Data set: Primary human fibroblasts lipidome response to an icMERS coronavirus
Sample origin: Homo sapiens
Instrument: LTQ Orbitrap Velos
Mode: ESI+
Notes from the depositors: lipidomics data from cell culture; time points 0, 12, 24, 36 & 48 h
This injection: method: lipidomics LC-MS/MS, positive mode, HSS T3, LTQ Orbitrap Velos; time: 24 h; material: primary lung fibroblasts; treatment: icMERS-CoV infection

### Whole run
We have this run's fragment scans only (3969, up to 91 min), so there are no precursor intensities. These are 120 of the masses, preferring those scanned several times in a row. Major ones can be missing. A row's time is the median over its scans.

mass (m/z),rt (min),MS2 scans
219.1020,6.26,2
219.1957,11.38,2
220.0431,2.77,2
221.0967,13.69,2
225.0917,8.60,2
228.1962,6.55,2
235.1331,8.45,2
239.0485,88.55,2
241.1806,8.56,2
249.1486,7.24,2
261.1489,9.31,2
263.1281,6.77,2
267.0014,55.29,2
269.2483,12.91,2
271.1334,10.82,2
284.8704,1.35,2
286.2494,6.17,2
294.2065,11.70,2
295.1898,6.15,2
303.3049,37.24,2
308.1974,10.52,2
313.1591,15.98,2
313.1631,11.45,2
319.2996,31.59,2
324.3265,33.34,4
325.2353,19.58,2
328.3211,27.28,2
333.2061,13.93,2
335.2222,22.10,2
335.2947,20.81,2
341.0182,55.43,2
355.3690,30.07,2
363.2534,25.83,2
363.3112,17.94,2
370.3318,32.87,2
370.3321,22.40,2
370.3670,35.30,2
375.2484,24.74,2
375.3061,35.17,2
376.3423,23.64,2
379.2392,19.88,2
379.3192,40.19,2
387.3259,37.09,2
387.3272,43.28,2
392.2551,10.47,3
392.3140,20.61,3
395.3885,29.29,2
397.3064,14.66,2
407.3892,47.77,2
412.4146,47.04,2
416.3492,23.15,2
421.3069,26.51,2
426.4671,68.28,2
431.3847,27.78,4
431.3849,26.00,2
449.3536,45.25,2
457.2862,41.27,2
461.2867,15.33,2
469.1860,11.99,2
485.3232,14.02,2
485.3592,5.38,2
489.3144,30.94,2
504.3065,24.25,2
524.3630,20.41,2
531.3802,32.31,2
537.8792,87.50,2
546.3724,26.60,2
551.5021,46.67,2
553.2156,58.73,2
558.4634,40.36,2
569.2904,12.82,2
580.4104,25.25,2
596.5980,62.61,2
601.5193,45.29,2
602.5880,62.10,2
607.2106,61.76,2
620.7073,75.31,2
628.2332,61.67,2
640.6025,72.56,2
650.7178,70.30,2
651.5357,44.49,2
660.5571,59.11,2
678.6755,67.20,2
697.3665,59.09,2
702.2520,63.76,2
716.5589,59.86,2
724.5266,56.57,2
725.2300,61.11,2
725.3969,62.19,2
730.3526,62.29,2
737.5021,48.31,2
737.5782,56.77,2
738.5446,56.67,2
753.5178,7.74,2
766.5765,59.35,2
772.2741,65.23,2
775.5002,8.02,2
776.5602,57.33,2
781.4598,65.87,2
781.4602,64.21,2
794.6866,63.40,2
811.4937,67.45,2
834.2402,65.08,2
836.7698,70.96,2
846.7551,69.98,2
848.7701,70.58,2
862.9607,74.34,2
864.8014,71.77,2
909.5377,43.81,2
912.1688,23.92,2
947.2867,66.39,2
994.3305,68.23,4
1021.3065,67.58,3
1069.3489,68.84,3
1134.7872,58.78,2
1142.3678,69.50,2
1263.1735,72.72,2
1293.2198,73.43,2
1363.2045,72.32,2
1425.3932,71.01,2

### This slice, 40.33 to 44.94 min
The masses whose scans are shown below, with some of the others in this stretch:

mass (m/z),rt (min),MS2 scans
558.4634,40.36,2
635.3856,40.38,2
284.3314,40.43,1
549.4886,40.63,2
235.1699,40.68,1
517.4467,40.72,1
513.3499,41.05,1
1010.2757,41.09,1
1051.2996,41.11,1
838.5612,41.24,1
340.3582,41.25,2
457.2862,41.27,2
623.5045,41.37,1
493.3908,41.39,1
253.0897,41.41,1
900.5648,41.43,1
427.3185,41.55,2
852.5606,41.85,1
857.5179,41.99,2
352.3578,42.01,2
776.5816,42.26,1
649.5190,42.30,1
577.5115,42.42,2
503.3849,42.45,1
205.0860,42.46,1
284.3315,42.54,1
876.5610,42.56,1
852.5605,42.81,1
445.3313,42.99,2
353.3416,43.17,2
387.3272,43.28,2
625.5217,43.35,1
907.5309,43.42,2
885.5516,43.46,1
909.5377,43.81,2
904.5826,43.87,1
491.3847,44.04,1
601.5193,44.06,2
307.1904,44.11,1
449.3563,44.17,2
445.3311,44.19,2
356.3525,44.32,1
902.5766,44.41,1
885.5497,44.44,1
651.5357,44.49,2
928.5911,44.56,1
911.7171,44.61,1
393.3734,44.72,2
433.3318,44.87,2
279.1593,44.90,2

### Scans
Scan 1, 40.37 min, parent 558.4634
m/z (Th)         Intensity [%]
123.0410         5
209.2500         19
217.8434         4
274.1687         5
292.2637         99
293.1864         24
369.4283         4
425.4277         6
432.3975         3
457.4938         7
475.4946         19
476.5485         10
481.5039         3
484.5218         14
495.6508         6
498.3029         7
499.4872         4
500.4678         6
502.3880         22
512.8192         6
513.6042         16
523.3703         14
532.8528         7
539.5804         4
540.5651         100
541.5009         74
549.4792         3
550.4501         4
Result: Composition C34H60N3O3+; not identified further. A better scan would help confirm this.

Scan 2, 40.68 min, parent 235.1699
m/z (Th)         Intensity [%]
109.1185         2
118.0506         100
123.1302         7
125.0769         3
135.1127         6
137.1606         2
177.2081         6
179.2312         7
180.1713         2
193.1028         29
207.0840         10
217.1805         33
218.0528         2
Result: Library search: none. No confident formula.

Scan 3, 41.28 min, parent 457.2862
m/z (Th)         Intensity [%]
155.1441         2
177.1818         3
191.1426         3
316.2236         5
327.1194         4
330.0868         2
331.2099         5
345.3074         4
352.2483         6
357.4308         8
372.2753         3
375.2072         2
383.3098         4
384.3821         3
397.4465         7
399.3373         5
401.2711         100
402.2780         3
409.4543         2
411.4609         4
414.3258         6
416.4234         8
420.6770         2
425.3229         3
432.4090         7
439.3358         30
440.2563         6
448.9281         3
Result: Tentative composition C28H42O3P+. A better scan would help confirm this. Much of the strong signal is not assigned to this ion.

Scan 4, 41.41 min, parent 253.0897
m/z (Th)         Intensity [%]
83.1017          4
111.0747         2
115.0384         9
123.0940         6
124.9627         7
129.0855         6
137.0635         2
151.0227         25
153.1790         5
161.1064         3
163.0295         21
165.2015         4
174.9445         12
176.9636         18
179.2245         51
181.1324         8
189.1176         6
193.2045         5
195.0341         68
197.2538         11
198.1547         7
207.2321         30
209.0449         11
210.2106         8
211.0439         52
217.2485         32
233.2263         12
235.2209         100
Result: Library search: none. No confident formula. Mass differences fit C3H6 to 211.0439. By mass alone: 115.0384 C5H7O3+.

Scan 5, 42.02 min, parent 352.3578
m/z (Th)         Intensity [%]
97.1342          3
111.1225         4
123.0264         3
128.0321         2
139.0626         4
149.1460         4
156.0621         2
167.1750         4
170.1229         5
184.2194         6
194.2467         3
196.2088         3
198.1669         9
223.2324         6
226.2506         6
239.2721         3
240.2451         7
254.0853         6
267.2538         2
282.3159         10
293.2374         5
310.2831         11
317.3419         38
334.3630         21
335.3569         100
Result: Composition C23H46NO+; not identified further. A better scan would help confirm this.

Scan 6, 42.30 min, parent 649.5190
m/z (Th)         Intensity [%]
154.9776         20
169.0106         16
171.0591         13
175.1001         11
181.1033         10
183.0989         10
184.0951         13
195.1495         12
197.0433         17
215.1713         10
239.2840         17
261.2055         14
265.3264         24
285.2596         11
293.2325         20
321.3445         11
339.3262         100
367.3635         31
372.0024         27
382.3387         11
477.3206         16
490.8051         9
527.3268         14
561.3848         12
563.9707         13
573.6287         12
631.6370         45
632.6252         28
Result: Tentative composition C43H69O4+.

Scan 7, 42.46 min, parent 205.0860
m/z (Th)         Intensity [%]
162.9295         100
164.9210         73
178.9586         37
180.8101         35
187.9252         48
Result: Tentative composition C12H13O3+.

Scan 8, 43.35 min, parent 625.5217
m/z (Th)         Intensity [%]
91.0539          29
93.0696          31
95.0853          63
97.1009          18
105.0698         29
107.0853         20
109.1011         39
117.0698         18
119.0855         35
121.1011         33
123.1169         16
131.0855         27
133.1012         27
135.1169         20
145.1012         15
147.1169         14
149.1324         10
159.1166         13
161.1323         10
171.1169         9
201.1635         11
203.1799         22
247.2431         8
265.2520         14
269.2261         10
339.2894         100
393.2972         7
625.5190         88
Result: Composition C41H69O4+; not identified further.
Annotated peaks:
- m/z 91.0539 C7H7+
- m/z 93.0696 C7H9+
- m/z 95.0853 C7H11+
- m/z 97.1009 C7H13+
- m/z 105.0698 C8H9+
- m/z 107.0853 C8H11+
- m/z 109.1011 C8H13+
- m/z 117.0698 C9H9+
- m/z 119.0855 C9H11+
- m/z 121.1011 C9H13+
- m/z 123.1169 C9H15+
- m/z 131.0855 C10H11+
- m/z 133.1012 C10H13+
- m/z 135.1169 C10H15+
- m/z 145.1012 C11H13+
- m/z 147.1169 C11H15+
- m/z 149.1324 C11H17+
- m/z 159.1166 C12H15+
- m/z 161.1323 C12H17+
- m/z 171.1169 C13H15+
- m/z 201.1635 C15H21+
- m/z 203.1799 C15H23+
- m/z 247.2431 C18H31+
- m/z 265.2520 C18H33O+
- m/z 269.2261 C20H29+
- m/z 339.2894 C21H39O3+
- m/z 625.5190 C41H69O4+ (precursor)

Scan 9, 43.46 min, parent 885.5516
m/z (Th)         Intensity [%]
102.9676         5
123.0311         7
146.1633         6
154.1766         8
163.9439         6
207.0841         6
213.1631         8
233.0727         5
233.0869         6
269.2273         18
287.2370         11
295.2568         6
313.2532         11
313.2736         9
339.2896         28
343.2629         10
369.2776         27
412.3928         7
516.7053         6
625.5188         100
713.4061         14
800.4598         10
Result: Likely formula C47H81O13P ([M+H]+, ion C47H82O13P+).
Annotated peaks:
- m/z 213.1631 C16H21+
- m/z 269.2273 C20H29+
- m/z 287.2370 C20H31O+
- m/z 313.2532 C22H33O+
- m/z 313.2736 C19H37O3+
- m/z 339.2896 C21H39O3+
- m/z 343.2629 C23H35O2+
- m/z 713.4061 C37H62O11P+

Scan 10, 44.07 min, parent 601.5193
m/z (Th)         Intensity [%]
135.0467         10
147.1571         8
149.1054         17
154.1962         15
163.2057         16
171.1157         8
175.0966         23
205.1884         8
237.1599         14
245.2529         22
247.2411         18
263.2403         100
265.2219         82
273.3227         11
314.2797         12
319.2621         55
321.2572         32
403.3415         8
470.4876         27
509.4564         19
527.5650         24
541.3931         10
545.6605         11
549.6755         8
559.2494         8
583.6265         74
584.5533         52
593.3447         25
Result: Tentative composition C39H69O4+. Much of the strong signal is not assigned to this ion.

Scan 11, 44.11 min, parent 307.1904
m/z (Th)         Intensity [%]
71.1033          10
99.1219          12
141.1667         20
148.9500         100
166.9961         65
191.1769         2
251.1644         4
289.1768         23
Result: Composition C18H27O4+; not identified further. A better scan would help confirm this. Much of the strong signal is not assigned to this ion.

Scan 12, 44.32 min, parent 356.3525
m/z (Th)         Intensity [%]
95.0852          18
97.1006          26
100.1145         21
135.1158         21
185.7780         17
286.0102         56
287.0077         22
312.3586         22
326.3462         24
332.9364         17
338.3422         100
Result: Likely formula C22H45NO2 ([M+H]+, ion C22H46NO2+).

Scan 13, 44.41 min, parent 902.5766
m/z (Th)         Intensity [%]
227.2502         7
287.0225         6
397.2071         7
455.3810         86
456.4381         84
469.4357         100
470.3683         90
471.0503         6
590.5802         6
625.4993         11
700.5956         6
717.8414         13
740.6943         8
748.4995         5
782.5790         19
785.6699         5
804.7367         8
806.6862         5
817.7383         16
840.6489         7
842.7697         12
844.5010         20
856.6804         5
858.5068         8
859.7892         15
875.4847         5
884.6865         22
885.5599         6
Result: Composition C47H85NO13P+; not identified further. This ion alone may not settle the call.

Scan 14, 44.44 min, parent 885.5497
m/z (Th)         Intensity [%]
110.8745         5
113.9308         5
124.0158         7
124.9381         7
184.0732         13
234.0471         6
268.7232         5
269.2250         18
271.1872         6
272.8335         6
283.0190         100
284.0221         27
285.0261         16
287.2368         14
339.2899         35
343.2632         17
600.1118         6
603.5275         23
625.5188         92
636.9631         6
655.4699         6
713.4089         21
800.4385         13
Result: Tentative composition C47H82O13P+.

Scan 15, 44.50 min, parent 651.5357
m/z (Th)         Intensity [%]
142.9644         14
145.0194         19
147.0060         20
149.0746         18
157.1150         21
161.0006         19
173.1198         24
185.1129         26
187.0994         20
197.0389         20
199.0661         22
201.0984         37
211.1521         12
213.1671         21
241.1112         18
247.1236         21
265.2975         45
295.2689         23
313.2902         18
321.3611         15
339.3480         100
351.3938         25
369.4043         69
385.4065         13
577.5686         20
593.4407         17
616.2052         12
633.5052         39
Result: Composition C43H71O4+; not identified further. A better scan would help confirm this. Much of the strong signal is not assigned to this ion.

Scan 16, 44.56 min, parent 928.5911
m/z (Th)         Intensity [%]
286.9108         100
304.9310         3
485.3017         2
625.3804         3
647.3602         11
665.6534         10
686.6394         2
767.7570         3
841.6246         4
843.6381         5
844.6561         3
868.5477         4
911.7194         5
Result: Tentative composition C49H87NO13P+. Much of the strong signal is not assigned to this ion.

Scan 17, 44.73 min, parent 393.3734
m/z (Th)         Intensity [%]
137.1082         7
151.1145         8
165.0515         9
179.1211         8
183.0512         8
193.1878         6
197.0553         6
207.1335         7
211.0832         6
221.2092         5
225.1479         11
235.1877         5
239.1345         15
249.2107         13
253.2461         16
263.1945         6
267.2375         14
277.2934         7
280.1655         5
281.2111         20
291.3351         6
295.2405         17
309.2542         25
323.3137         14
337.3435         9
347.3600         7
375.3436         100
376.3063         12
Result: Tentative composition C26H49O2+. A better scan would help confirm this. Much of the strong signal is not assigned to this ion.

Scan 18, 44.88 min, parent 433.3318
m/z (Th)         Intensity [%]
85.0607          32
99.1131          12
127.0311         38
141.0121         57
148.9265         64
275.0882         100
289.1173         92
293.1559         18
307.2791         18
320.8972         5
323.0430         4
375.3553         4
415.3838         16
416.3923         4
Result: Tentative composition C27H45O4+. A better scan would help confirm this. Much of the strong signal is not assigned to this ion.

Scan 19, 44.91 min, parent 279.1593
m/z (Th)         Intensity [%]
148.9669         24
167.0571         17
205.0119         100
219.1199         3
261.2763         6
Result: Composition C16H23O4+; not identified further. A better scan would help confirm this. Much of the strong signal is not assigned to this ion.

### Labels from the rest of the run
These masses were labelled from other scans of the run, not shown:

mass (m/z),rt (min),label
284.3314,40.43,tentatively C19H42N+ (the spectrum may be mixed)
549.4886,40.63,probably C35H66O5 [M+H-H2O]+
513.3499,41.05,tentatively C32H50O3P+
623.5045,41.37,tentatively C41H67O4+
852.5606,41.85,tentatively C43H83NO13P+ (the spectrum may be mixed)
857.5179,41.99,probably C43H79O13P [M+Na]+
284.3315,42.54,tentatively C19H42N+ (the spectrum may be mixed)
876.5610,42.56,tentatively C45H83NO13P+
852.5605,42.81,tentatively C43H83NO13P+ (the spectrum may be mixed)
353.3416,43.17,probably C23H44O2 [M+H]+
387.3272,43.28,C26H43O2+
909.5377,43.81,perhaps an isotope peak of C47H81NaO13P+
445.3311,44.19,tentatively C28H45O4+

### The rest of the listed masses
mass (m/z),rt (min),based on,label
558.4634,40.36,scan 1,probably C34H60N3O3+
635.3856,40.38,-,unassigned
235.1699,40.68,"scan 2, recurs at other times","unassigned (perhaps background, or a peak's tail)"
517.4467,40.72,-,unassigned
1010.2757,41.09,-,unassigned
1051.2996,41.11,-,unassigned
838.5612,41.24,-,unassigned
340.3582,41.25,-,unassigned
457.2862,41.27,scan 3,tentatively C28H42O3P+ (the spectrum may be mixed)
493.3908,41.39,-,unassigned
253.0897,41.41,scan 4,unassigned
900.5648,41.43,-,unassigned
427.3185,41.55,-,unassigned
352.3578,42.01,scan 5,probably C23H46NO+
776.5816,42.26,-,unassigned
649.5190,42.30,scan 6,tentatively C43H69O4+
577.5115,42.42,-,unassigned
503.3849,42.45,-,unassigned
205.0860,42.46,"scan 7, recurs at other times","tentatively C12H13O3+ (perhaps background, or a peak's tail)"
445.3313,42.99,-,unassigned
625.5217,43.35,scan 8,C41H69O4+
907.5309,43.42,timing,probably [M+Na]+ of the molecule that gives 885.5516 (C47H81O13P)
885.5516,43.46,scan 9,probably C47H81O13P [M+H]+
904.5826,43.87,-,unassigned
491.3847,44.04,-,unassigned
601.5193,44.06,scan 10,tentatively C39H69O4+ (the spectrum may be mixed)
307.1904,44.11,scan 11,probably C18H27O4+ (the spectrum may be mixed)
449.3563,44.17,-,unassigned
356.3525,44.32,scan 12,probably C22H45NO2 [M+H]+
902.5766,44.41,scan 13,probably C47H85NO13P+
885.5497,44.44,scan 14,tentatively C47H82O13P+
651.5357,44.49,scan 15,probably C43H71O4+ (the spectrum may be mixed)
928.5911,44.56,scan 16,tentatively C49H87NO13P+ (the spectrum may be mixed)
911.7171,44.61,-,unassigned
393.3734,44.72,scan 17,tentatively C26H49O2+ (the spectrum may be mixed)
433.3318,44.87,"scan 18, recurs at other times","tentatively C27H45O4+ (the spectrum may be mixed) (perhaps background, or a peak's tail)"
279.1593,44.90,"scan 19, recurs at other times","probably C16H23O4+ (the spectrum may be mixed) (perhaps background, or a peak's tail)"

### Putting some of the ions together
- At 43.46 min, 2 masses probably come from one molecule, C47H81O13P: 885.5516 [M+H]+ and 907.5309 [M+Na]+.